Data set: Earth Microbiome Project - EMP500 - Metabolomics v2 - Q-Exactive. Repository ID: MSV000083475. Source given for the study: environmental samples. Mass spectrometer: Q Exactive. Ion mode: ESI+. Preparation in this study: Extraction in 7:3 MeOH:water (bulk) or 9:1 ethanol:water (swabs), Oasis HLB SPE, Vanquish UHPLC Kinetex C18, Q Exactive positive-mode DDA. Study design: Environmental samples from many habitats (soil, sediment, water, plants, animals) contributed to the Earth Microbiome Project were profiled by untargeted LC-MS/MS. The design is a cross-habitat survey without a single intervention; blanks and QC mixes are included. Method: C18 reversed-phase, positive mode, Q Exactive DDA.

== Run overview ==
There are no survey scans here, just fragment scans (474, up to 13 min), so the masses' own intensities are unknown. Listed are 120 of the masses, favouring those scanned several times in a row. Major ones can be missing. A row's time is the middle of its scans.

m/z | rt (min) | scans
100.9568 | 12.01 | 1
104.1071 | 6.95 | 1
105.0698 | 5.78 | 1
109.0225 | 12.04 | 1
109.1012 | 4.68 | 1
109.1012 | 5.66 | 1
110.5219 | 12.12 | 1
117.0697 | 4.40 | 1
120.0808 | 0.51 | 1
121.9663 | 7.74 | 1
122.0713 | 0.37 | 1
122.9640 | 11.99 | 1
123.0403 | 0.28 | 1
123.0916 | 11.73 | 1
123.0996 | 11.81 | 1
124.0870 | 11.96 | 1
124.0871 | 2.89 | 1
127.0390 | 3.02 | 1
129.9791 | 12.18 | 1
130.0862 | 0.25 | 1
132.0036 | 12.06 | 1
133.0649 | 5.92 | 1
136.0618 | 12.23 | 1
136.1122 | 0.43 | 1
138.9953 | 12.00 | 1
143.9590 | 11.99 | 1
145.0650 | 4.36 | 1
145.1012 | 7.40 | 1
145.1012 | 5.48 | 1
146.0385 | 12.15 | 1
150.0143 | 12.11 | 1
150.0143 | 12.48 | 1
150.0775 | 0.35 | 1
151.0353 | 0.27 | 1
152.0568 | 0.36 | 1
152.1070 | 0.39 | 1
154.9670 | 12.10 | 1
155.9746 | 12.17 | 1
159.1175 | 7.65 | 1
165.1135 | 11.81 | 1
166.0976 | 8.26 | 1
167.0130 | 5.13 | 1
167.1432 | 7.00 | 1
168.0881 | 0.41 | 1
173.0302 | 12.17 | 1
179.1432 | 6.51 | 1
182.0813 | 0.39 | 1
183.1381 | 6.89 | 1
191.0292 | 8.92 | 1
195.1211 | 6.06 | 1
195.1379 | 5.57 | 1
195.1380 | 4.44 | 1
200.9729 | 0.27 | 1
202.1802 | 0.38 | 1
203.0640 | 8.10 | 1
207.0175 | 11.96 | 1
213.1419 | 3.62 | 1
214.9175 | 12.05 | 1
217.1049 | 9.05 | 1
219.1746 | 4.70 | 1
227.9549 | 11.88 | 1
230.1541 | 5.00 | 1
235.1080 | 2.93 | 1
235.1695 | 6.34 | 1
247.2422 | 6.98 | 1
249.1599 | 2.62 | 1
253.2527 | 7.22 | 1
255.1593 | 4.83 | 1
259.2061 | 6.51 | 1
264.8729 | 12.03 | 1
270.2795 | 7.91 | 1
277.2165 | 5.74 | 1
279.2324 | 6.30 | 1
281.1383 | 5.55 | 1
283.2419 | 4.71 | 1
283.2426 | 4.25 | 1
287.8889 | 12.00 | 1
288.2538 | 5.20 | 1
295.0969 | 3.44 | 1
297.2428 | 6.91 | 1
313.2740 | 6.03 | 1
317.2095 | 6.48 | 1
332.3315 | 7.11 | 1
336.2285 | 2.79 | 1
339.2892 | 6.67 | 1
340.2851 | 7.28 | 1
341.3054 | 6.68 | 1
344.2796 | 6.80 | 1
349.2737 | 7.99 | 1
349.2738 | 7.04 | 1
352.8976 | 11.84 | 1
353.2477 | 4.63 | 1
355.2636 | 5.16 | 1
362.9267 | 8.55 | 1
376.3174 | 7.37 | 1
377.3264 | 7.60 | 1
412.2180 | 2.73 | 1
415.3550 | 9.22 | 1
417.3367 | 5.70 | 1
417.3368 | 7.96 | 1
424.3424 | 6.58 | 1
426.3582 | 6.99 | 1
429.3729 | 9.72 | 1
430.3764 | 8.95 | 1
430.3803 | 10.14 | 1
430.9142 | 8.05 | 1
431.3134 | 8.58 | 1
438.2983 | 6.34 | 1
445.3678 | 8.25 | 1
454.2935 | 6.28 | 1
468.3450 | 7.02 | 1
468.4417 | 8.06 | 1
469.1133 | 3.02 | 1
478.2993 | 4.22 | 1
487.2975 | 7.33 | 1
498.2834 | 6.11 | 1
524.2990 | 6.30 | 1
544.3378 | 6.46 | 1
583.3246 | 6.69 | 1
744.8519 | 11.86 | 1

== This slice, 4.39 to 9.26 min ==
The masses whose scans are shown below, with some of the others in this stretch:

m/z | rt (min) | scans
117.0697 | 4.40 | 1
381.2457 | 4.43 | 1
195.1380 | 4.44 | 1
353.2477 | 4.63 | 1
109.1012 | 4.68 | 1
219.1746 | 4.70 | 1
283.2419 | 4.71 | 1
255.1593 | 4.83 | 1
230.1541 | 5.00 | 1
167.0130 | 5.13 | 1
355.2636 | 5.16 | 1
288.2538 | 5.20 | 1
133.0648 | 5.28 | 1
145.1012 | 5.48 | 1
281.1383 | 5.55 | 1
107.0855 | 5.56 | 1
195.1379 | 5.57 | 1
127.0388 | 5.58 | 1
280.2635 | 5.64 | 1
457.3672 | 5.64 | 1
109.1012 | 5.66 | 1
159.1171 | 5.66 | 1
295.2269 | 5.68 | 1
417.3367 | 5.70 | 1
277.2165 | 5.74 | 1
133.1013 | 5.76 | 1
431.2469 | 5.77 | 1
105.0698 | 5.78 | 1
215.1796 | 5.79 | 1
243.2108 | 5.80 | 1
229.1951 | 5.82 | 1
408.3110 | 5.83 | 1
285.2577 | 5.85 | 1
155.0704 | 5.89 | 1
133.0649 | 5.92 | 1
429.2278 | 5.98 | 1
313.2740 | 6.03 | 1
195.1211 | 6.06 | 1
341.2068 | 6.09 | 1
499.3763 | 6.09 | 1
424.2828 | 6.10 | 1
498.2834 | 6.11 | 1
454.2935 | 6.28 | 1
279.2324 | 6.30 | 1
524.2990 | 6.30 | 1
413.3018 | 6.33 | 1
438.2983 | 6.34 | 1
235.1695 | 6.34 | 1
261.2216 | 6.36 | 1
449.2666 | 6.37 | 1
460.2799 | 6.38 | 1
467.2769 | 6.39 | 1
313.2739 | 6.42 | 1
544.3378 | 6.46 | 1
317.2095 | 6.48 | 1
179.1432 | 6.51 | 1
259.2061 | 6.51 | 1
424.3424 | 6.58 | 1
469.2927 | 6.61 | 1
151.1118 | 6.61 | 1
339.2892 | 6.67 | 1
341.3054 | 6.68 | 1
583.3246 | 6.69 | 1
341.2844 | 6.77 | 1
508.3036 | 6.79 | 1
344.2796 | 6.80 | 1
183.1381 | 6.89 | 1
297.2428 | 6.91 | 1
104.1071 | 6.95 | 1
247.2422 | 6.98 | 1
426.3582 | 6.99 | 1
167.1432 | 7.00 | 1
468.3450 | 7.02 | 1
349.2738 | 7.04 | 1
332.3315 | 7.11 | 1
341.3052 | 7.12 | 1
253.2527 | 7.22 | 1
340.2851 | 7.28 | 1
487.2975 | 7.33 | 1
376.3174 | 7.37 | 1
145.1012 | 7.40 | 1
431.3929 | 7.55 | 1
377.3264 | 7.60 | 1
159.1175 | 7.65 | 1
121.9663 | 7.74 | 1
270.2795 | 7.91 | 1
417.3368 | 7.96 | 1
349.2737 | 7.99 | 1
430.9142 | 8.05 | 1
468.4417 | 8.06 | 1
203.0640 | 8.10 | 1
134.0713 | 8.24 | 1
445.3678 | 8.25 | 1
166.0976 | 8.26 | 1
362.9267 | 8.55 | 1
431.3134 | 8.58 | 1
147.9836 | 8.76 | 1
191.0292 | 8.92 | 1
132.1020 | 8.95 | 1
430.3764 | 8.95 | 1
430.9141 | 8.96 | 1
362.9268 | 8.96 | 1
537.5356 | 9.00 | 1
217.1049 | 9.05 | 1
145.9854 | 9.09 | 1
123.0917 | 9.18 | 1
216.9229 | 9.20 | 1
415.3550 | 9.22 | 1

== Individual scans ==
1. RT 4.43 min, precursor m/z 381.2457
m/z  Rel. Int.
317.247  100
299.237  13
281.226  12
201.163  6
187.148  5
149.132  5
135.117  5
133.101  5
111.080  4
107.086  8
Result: Ion formula probably C22H37O3S+.
Peaks: 107.086 C8H11+; 111.080 C7H11O+; 133.101 C10H13+; 135.117 C10H15+; 149.132 C11H17+; 187.148 C14H19+ (loss of C8H18O3S); 201.163 C15H21+ (loss of C7H16O3S); 281.226 C21H29+; 299.237 C21H31O+; 317.247 C21H33O2+ (loss of CH4OS)

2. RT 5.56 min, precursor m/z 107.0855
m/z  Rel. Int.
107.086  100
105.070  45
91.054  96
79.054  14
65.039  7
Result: Composition C8H11+; not identified further.
Peaks: 65.039 C5H5+ (loss of C3H6); 79.054 C6H7+ (loss of C2H4); 91.054 C7H7+ (loss of CH4); 107.086 C8H11+ (precursor)

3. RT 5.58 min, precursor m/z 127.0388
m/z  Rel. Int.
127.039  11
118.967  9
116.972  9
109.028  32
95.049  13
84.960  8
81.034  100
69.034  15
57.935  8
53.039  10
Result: Composition C6H7O3+; not identified further.
Peaks: 53.039 C4H5+ (loss of C2H2O3); 69.034 C4H5O+ (loss of C2H2O2); 81.034 C5H5O+ (loss of CH2O2); 109.028 C6H5O2+ (loss of H2O); 127.039 C6H7O3+ (precursor)

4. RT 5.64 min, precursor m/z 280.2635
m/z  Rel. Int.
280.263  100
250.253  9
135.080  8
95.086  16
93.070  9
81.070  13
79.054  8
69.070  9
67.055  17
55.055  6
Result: Composition C18H34NO+; not identified further.
Peaks: 55.055 C4H7+; 67.055 C5H7+; 69.070 C5H9+; 79.054 C6H7+; 81.070 C6H9+ (loss of C12H25NO); 93.070 C7H9+ (loss of C11H25NO); 95.086 C7H11+ (loss of C11H23NO); 135.080 C9H11O+; 250.253 C17H32N+ (loss of CH2O); 280.263 C18H34NO+ (precursor)

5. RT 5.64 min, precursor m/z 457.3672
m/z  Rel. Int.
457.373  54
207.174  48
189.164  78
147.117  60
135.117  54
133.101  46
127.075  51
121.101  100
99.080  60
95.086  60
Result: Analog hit: 22-Hydoxy-2-hopen-1-one | CC(C)(O)C1CCC2(C)C1CCC1(C)C2CCC2C3(C)C(=O)C=CC(C)(C)C3CCC21C | [M+H]+ | delta +15.9949 | +O. That gives C30H48O3 ([M+H]+). Likely change: an extra oxygen (hydroxylated or oxidized form). The formula is firmer than the structure.
Peaks: 95.086 C7H11+; 99.080 C6H11O+; 121.101 C9H13+; 133.101 C10H13+; 135.117 C10H15+; 147.117 C11H15+; 189.164 C14H21+; 207.174 C14H23O+

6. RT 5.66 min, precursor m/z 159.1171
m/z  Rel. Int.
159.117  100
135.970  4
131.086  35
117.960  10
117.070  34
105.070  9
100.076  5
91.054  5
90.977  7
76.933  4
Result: Composition C12H15+; not identified further.
Peaks: 91.054 C7H7+ (loss of C5H8); 105.070 C8H9+ (loss of C4H6); 117.070 C9H9+ (loss of C3H6); 131.086 C10H11+ (loss of C2H4); 159.117 C12H15+ (precursor)

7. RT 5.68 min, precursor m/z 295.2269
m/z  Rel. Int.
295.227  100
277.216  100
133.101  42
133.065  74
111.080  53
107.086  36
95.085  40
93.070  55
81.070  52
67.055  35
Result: Composition C18H31O3+; not identified further.
Peaks: 67.055 C5H7+; 81.070 C6H9+; 93.070 C7H9+; 95.085 C7H11+; 107.086 C8H11+ (loss of C10H20O3); 111.080 C7H11O+ (loss of C11H20O2); 133.065 C9H9O+; 133.101 C10H13+ (loss of C8H18O3); 277.216 C18H29O2+ (loss of H2O); 295.227 C18H31O3+ (precursor)

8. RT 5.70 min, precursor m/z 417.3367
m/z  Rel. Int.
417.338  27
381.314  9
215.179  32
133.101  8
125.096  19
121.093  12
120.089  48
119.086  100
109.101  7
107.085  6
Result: Composition C27H45O3+; not identified further.
Peaks: 107.085 C8H11+; 109.101 C8H13+; 119.086 C9H11+; 125.096 C8H13O+; 133.101 C10H13+; 215.179 C16H23+; 417.338 C27H45O3+ (precursor)
Structure candidates for C27H44O3 [M+H]+, most likely first: Secalciferol, C=C1CCC(O)CC1=CC=C1CCCC2(C)C1CCC2C(C)CCC(O)C(C)(C)O: 16%; CC1CCC2(OC1)OC1CC3C4CCC5CCCCC5(C)C4CCC3(C)C1(O)C2C: 14%; Tigogenin, CC1CCC2(OC1)OC1CC3C4CCC5CC(O)CCC5(C)C4CCC3(C)C1C2C: 12%; CC1=C(CCC(C)CO)OC2CC3C4CCC5CC(O)CCC5(C)C4CCC3(C)C12: 10%; CC1COC(C2OC3CC4C5CCC6CC(O)CCC6(C)C5CCC4(C)C3C2C)C1: 9%; not listed: 39%

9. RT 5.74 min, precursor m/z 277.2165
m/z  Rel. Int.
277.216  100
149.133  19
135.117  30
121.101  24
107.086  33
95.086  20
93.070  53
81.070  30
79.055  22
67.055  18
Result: Composition C18H29O2+; not identified further.
Peaks: 67.055 C5H7+; 79.055 C6H7+ (loss of C12H22O2); 81.070 C6H9+ (loss of C12H20O2); 93.070 C7H9+ (loss of C11H20O2); 95.086 C7H11+ (loss of C11H18O2); 107.086 C8H11+ (loss of C10H18O2); 121.101 C9H13+ (loss of C9H16O2); 135.117 C10H15+ (loss of C8H14O2); 149.133 C11H17+ (loss of C7H12O2); 277.216 C18H29O2+ (precursor)

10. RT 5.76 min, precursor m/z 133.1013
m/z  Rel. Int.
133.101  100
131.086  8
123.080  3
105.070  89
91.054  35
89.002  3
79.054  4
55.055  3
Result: Composition C10H13+; not identified further.
Peaks: 79.054 C6H7+ (loss of C4H6); 91.054 C7H7+ (loss of C3H6); 105.070 C8H9+ (loss of C2H4); 133.101 C10H13+ (precursor)

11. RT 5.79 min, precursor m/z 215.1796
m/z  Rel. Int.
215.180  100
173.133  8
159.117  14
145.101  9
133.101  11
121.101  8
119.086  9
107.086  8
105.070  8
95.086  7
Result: Composition C16H23+; not identified further.
Peaks: 95.086 C7H11+ (loss of C9H12); 105.070 C8H9+ (loss of C8H14); 107.086 C8H11+ (loss of C8H12); 119.086 C9H11+ (loss of C7H12); 121.101 C9H13+ (loss of C7H10); 133.101 C10H13+ (loss of C6H10); 145.101 C11H13+ (loss of C5H10); 159.117 C12H15+ (loss of C4H8); 173.133 C13H17+ (loss of C3H6); 215.180 C16H23+ (precursor)

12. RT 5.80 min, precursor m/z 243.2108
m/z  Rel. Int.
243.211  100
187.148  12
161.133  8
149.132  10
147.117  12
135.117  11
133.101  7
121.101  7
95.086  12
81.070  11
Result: Composition C18H27+; not identified further.
Peaks: 81.070 C6H9+ (loss of C12H18); 95.086 C7H11+ (loss of C11H16); 121.101 C9H13+ (loss of C9H14); 133.101 C10H13+ (loss of C8H14); 135.117 C10H15+ (loss of C8H12); 147.117 C11H15+ (loss of C7H12); 149.132 C11H17+ (loss of C7H10); 161.133 C12H17+ (loss of C6H10); 187.148 C14H19+ (loss of C4H8); 243.211 C18H27+ (precursor)

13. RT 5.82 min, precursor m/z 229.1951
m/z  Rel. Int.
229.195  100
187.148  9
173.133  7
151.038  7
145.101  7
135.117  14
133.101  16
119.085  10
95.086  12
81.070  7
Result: Composition C17H25+; not identified further.
Peaks: 81.070 C6H9+ (loss of C11H16); 95.086 C7H11+ (loss of C10H14); 119.085 C9H11+ (loss of C8H14); 133.101 C10H13+ (loss of C7H12); 135.117 C10H15+ (loss of C7H10); 145.101 C11H13+ (loss of C6H12); 173.133 C13H17+ (loss of C4H8); 187.148 C14H19+ (loss of C3H6); 229.195 C17H25+ (precursor)

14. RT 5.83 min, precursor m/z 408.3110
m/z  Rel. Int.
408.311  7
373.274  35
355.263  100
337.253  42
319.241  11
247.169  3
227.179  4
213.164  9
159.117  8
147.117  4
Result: C24H42NO4+; most likely C24H38O4 as [M+NH4]+. No structure assigned. Class: Steroids and steroid derivatives.
Peaks: 147.117 C11H15+; 159.117 C12H15+; 213.164 C16H21+; 337.253 C24H33O+; 355.263 C24H35O2+ (loss of 2 H2O + NH3); 373.274 C24H37O3+ (loss of H2O + NH3); 408.311 C24H42NO4+ (precursor)
Structure candidates for C24H38O4 [M+NH4]+, most likely first: 12alpha-hydroxy-3-oxo-5beta-cholan-24-oate, CC(CCC(=O)O)C1CCC2C3CCC4CC(=O)CCC4(C)C3CC(O)C12C: 28%; 7alpha-hydroxy-3-oxo-5beta-cholan-24-oate, CC(CCC(=O)O)C1CCC2C3C(O)CC4CC(=O)CCC4(C)C3CCC12C: 21%; CC(CCC(=O)O)C1CCC2C3CC(=O)C4CC(O)CCC4(C)C3CCC12C: 3%; not listed: 48%

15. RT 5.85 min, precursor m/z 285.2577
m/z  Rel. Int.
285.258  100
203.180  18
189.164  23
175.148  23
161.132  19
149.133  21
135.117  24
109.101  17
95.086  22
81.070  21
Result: Composition C21H33+; not identified further. Class: Steroids and steroid derivatives.
Peaks: 81.070 C6H9+; 95.086 C7H11+ (loss of C14H22); 109.101 C8H13+ (loss of C13H20); 135.117 C10H15+ (loss of C11H18); 149.133 C11H17+ (loss of C10H16); 161.132 C12H17+ (loss of C9H16); 175.148 C13H19+ (loss of C8H14); 189.164 C14H21+ (loss of C7H12); 203.180 C15H23+ (loss of C6H10); 285.258 C21H33+ (precursor)
Structure candidates, most likely first: pregnanediol, CC(O)C1CCC2C3CCC4CC(O)CCC4(C)C3CCC12C as [M+H-2H2O]+: 46%; 5alpha-pregnene-3beta-ol, C=CC1CCC2C3CCC4CC(O)CCC4(C)C3CCC12C as [M+H-H2O]+: 4%; not listed: 50%

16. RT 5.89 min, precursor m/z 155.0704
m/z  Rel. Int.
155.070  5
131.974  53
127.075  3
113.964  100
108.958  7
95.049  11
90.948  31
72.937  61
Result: Composition C8H11O3+; not identified further. Much of the strong signal is not assigned to this ion.

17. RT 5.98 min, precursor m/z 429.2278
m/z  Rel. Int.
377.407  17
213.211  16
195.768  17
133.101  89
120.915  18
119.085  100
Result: Ion formula probably C25H33O6+.
Peaks: 119.085 C9H11+; 133.101 C10H13+

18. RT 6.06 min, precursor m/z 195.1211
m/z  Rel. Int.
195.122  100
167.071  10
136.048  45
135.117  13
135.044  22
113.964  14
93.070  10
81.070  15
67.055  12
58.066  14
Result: Ion formula probably C12H19S+. May be an in-source fragment.

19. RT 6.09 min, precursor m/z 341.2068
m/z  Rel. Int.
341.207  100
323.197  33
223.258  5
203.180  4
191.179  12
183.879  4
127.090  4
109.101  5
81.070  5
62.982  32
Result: Precursor loses H2O to 323.197. By mass alone: 109.101 C8H13+, 81.070 C6H9+.

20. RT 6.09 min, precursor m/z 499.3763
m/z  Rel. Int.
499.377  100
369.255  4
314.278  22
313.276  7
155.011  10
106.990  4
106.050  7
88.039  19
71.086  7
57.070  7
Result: Ion formula probably C30H52NaO4+. This ion alone may not settle the call.

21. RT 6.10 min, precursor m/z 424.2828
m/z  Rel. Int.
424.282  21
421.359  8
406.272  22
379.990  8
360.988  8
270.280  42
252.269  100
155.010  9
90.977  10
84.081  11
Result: Tentatively the lipid LPE O-15:1 (C20H42NO6P, [M+H]+). A better scan would help confirm this.
Peaks: 84.081 C5H10N+; 155.010 C3H8O5P+; 252.269 C17H34N+ (loss of C3H9O6P); 270.280 C17H36NO+ (loss of C3H7O5P); 406.272 C20H41NO5P+ (loss of H2O); 424.282 C20H43NO6P+ (precursor)

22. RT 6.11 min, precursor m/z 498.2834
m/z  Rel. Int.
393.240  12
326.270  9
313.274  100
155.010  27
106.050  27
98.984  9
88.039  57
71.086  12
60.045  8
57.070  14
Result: Tentatively the lipid LPS 16:0 (C22H44NO9P, [M+H]+).
Peaks: 57.070 C4H9+; 60.045 C2H6NO+; 71.086 C5H11+; 88.039 C3H6NO2+; 98.984 H4O4P+; 106.050 C3H8NO3+; 155.010 C3H8O5P+; 313.274 C19H37O3+ (loss of C3H8NO6P); 326.270 C19H36NO3+ (loss of C3H9O6P); 393.240 C19H38O6P+ (loss of C3H7NO3)

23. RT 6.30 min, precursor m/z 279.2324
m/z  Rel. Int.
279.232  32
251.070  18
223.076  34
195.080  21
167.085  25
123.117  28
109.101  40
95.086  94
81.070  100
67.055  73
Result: Tentatively the lipid FA 18:2;O (C18H32O3, [M+H-H2O]+).
Peaks: 67.055 C5H7+; 81.070 C6H9+ (loss of C12H22O2); 95.086 C7H11+ (loss of C11H20O2); 109.101 C8H13+ (loss of C10H18O2); 123.117 C9H15+ (loss of C9H16O2); 279.232 C18H31O2+ (precursor)

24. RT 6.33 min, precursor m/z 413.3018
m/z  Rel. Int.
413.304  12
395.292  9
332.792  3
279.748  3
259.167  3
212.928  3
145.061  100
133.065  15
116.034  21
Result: Ion formula probably C22H41N2O5+. Class: Carboxylic acids and derivatives.
Peaks: 116.034 C4H6NO3+; 133.065 C9H9O+; 145.061 C5H9N2O3+; 395.292 C22H39N2O4+ (loss of H2O); 413.304 C22H41N2O5+ (precursor)

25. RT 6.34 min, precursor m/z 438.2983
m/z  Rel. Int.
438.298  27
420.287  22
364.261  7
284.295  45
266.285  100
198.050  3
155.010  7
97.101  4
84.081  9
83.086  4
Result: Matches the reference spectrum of LPE O-16:1: C21H44NO6P, ion [M+H]+. Compound class: ether lysophosphatidylethanolamine.
Peaks: 83.086 C6H11+; 84.081 C5H10N+; 97.101 C7H13+; 155.010 C3H8O5P+; 266.285 C18H36N+ (loss of C3H9O6P); 284.295 C18H38NO+ (loss of C3H7O5P); 364.261 C18H39NO4P+ (loss of C3H6O2); 420.287 C21H43NO5P+ (loss of H2O); 438.298 C21H45NO6P+ (precursor)

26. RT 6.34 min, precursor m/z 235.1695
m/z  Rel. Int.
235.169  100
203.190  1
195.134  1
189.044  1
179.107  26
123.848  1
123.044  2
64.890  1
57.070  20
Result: [M+H]+ of C15H22O2, probably 3,5-Ditert-butyl-4-hydroxybenzaldehyde, CC(C)(C)c1cc(C=O)cc(C(C)(C)C)c1O.
Peaks: 57.070 C4H9+ from *C(C)(C)C; 123.044 C7H7O2+ (loss of C8H16); 179.107 C11H15O2+ from *c1cc(C=O)cc(C(C)(C)C)c1O; 235.169 C15H23O2+ (precursor)
Structure candidates for C15H22O2 [M+H]+, most likely first: 3,5-Ditert-butyl-4-hydroxybenzaldehyde, CC(C)(C)c1cc(C=O)cc(C(C)(C)C)c1O: 88%; 3,5-Di-tert-butylsalicylaldehyde, CC(C)(C)c1cc(C=O)c(O)c(C(C)(C)C)c1: 6%; not listed: 6%

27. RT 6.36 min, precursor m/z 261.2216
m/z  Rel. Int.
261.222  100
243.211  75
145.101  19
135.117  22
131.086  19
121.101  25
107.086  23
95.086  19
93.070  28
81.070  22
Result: Appears at about the same time as scan 23, and together they fit one molecule, C18H32O3, as [M+H-H2O]+ there and [M+H-2H2O]+ here. From this scan alone: Tentatively the lipid FA 18:3 (C18H30O2, [M+H-H2O]+).
Peaks: 81.070 C6H9+ (loss of C12H20O); 93.070 C7H9+ (loss of C11H20O); 95.086 C7H11+ (loss of C11H18O); 107.086 C8H11+ (loss of C10H18O); 121.101 C9H13+ (loss of C9H16O); 131.086 C10H11+ (loss of C8H18O); 135.117 C10H15+ (loss of C8H14O); 145.101 C11H13+ (loss of C7H16O); 243.211 C18H27+ (loss of H2O); 261.222 C18H29O+ (precursor)

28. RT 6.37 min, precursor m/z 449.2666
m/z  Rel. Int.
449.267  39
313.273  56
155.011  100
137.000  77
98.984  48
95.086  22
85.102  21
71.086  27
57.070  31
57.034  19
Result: Ion formula probably C27H38NaO4+. This ion alone may not settle the call.
Peaks: 57.034 C3H5O+; 57.070 C4H9+; 71.086 C5H11+; 85.102 C6H13+; 95.086 C7H11+; 449.267 C27H38NaO4+ (precursor)

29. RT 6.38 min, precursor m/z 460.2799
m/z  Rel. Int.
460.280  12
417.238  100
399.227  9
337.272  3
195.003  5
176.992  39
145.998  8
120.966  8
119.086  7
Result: Comes out with scan 25, and the two masses fit one molecule, C21H44NO6P, as [M+H]+ there and [M+Na]+ here. Tentatively the lipid LPE O-16:1 (C21H44NO6P, [M+Na]+).
Peaks: 119.086 C9H11+; 145.998 C2H6NNaO3P+; 176.992 C3H7NaO5P+; 195.003 C3H9NaO6P+; 399.227 C19H37NaO5P+ (loss of C2H7NO); 417.238 C19H39NaO6P+ (loss of C2H5N); 460.280 C21H44NNaO6P+ (precursor)

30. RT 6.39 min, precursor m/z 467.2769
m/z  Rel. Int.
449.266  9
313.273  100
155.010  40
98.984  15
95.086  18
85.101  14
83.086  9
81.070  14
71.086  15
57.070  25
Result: Ion formula probably C22H44O8P+. Class: Glycerophospholipids.
Peaks: 57.070 C4H9+; 71.086 C5H11+; 81.070 C6H9+; 83.086 C6H11+; 85.101 C6H13+; 95.086 C7H11+; 98.984 H4O4P+; 155.010 C3H8O5P+; 313.273 C19H37O3+ (loss of C3H7O5P); 449.266 C22H42O7P+ (loss of H2O)

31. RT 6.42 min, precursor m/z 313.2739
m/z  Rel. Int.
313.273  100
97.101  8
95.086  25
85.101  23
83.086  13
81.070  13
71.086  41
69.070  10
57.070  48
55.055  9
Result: Likely the lipid MG 16:0 (C19H38O4, [M+H-H2O]+).
Peaks: 55.055 C4H7+; 57.070 C4H9+; 69.070 C5H9+; 71.086 C5H11+; 81.070 C6H9+; 83.086 C6H11+; 85.101 C6H13+; 95.086 C7H11+; 97.101 C7H13+; 313.273 C19H37O3+ (precursor)

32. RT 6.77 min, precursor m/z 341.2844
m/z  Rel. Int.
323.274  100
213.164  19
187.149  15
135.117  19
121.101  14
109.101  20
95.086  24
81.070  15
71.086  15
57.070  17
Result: Lithocholic acid, C24H40O3, [M+H-2H2O]+, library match (level 2). SMILES CC(CCC(=O)O)C1CCC2C3CCC4CC(O)CCC4(C)C3CCC12C. (Lipids and lipid-like molecules / Steroids and steroid derivatives).
Peaks: 81.070 C6H9+; 95.086 C7H11+; 109.101 C8H13+; 121.101 C9H13+; 135.117 C10H15+; 187.149 C14H19+ (loss of C10H18O); 213.164 C16H21+ (loss of C8H16O); 323.274 C24H35+ (loss of H2O)

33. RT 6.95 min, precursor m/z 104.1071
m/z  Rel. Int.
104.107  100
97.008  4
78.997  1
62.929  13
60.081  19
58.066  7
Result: Composition C5H14NO+; not identified further. Class: Organonitrogen compounds. May be an in-source fragment.
Peaks: 58.066 C3H8N+ (loss of C2H6O); 60.081 C3H10N+ (loss of C2H4O); 104.107 C5H14NO+ (precursor)

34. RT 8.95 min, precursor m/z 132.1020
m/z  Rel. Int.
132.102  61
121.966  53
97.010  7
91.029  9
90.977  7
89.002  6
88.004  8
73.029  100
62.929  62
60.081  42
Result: C6H14NO2+; most likely C6H14NO2 as [M]+. No structure assigned. Class: Organonitrogen compounds.
Peaks: 60.081 C3H10N+ (loss of C3H4O2); 73.029 C3H5O2+ (loss of C3H9N); 132.102 C6H14NO2+ (precursor)
Structure candidates, most likely first: 2-formyloxyethyl(trimethyl)azanium, C[N+](C)(C)CCOC=O as [M]+: 26%; Beta-alanine betaine, C[N+](C)(C)CCC(=O)[O-] as [M+H]+: 11%; not listed: 63%

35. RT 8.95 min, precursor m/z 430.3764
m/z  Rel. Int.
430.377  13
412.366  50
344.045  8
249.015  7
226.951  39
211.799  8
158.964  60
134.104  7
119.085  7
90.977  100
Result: Ion formula probably C29H49O2+. What was isolated is the M+1 isotope of that ion.

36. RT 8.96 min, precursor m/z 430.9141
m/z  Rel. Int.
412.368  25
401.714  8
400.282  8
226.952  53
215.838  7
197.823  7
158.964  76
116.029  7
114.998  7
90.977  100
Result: Likely salt cluster ion.

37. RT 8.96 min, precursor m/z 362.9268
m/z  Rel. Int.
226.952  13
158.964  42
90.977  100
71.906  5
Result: Likely salt cluster ion.

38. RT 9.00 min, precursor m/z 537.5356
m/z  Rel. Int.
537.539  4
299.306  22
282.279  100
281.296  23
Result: [M+H]+ of C34H68N2O2; probably N-[2-(hexadecanoylamino)ethyl]hexadecanamide, CCCCCCCCCCCCCCCC(=O)NCCNC(=O)CCCCCCCCCCCCCCC or a near isomer. Class: Fatty Acyls.
Peaks: 281.296 C18H37N2+; 282.279 C18H36NO+; 299.306 C18H39N2O+; 537.539 C34H69N2O2+ (precursor)

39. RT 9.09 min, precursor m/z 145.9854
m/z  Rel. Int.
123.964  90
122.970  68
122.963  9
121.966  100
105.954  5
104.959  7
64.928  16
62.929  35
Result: Likely inorganic or metal-containing ion.

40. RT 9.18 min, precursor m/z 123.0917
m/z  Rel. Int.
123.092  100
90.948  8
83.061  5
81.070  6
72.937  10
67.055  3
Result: Composition C7H11N2+; not identified further. A better scan would help confirm this.

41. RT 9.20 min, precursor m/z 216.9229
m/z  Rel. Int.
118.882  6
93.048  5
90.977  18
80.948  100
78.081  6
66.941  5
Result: Likely inorganic or metal-containing ion.

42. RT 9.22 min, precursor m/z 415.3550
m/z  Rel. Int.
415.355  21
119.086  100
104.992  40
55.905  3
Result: Composition C26H48NaO2+; not identified further. This ion alone may not settle the call.
Peaks: 119.086 C9H11+; 415.355 C26H48NaO2+ (precursor)

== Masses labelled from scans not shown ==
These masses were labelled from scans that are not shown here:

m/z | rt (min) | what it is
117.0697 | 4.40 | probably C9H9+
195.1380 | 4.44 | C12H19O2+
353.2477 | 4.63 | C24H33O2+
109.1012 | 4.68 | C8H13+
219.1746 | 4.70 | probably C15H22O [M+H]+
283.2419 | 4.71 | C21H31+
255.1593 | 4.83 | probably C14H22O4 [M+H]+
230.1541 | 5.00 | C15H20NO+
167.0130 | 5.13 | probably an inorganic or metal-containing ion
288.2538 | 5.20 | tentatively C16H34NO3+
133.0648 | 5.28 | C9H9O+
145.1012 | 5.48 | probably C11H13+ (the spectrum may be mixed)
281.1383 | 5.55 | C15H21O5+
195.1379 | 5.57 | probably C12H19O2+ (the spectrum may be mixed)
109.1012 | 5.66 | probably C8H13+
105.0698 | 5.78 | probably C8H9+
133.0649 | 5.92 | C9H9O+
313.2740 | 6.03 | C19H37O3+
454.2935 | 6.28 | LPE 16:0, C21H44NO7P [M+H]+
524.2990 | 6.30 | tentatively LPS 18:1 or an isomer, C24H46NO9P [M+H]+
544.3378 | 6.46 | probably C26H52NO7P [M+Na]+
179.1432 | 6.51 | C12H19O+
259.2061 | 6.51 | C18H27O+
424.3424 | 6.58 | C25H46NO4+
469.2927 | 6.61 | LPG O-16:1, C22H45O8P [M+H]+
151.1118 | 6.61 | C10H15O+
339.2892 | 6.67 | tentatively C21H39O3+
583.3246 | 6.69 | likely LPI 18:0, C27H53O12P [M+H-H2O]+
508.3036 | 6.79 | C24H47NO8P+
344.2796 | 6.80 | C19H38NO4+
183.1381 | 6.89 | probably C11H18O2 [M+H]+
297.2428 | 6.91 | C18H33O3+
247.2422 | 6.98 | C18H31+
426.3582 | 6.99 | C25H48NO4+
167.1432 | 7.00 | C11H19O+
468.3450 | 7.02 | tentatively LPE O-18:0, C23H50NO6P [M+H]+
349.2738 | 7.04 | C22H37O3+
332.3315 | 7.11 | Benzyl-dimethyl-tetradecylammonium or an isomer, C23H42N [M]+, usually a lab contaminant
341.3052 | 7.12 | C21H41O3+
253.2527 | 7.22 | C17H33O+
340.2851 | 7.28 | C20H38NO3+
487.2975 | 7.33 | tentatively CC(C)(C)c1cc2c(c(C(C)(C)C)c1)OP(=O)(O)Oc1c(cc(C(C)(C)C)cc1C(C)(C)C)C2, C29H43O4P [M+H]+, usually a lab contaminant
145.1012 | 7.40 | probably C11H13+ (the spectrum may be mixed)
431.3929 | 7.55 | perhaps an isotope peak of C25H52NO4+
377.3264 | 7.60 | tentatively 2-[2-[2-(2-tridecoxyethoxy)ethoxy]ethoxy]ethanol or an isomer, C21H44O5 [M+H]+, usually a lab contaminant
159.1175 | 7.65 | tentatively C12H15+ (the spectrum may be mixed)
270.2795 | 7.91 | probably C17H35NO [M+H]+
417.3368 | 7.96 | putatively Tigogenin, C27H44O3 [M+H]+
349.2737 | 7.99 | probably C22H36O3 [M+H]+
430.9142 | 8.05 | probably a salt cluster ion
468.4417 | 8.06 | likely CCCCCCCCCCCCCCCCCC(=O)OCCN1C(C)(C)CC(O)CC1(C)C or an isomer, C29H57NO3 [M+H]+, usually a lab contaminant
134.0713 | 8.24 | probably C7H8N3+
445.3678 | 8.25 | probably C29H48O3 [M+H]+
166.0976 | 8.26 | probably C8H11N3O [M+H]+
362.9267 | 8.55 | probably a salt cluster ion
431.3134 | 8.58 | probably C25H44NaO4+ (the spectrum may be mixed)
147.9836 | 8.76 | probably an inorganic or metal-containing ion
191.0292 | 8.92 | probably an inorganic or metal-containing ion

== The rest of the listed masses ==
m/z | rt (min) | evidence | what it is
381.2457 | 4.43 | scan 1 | tentatively C22H37O3S+
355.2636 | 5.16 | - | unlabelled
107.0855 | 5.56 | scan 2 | C8H11+
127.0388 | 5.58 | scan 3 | C6H7O3+
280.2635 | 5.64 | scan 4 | C18H34NO+
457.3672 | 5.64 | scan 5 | probably C30H48O3 [M+H]+
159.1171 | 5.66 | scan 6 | C12H15+
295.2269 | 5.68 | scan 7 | C18H31O3+
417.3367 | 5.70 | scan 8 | C27H45O3+
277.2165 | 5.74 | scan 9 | C18H29O2+
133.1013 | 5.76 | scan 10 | C10H13+
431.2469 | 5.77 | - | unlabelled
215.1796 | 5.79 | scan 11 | C16H23+
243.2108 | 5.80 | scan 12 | C18H27+
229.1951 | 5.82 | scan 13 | C17H25+
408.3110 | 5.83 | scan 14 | probably C24H38O4 [M+NH4]+
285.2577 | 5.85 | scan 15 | C21H33+
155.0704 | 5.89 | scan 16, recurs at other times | probably C8H11O3+ (the spectrum may be mixed) (perhaps background, or a peak's tail)
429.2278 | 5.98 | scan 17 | tentatively C25H33O6+
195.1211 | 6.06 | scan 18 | tentatively C12H19S+
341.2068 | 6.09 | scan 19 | unlabelled
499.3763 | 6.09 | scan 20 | tentatively C30H52NaO4+
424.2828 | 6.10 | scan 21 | tentatively LPE O-15:1, C20H42NO6P [M+H]+
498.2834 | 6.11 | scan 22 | tentatively LPS 16:0, C22H44NO9P [M+H]+
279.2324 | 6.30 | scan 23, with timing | tentatively FA 18:2;O, C18H32O3 [M+H-H2O]+, though it may just be [M+H]+ of the molecule that gives 261.2216 (tentatively FA 18:3)
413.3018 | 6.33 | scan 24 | tentatively C22H41N2O5+
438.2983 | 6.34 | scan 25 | putatively LPE O-16:1, C21H44NO6P [M+H]+
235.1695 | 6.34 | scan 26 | likely 3,5-Ditert-butyl-4-hydroxybenzaldehyde, C15H22O2 [M+H]+, usually a lab contaminant
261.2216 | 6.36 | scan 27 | tentatively FA 18:3, C18H30O2 [M+H-H2O]+
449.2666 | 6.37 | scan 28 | tentatively C27H38NaO4+
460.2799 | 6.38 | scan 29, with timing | probably [M+Na]+ of the molecule that gives 438.2983 (putatively LPE O-16:1)
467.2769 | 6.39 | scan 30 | tentatively C22H44O8P+
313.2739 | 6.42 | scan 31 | likely MG 16:0, C19H38O4 [M+H-H2O]+
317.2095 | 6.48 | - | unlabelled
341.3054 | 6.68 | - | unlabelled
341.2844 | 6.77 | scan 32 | putatively Lithocholic acid, C24H40O3 [M+H-2H2O]+
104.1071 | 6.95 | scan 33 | C5H14NO+
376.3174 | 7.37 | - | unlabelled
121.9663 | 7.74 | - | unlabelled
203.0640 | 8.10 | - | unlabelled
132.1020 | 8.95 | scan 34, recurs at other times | probably C6H14NO2 [M]+ (perhaps background, or a peak's tail)
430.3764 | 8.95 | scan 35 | perhaps an isotope peak of C29H49O2+
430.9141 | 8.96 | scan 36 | probably a salt cluster ion
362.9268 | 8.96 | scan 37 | probably a salt cluster ion
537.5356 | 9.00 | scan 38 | likely N-[2-(hexadecanoylamino)ethyl]hexadecanamide or an isomer, C34H68N2O2 [M+H]+, usually a lab contaminant
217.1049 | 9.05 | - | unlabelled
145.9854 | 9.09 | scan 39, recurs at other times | probably an inorganic or metal-containing ion (perhaps background, or a peak's tail)
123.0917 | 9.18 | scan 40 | probably C7H11N2+
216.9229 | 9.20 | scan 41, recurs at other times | probably an inorganic or metal-containing ion (perhaps background, or a peak's tail)
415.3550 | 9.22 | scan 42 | probably C26H48NaO2+

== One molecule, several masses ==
- At 6.34 min, 2 masses probably come from one molecule, putatively LPE O-16:1 (C21H44NO6P): 438.2983 [M+H]+ and 460.2799 [M+Na]+.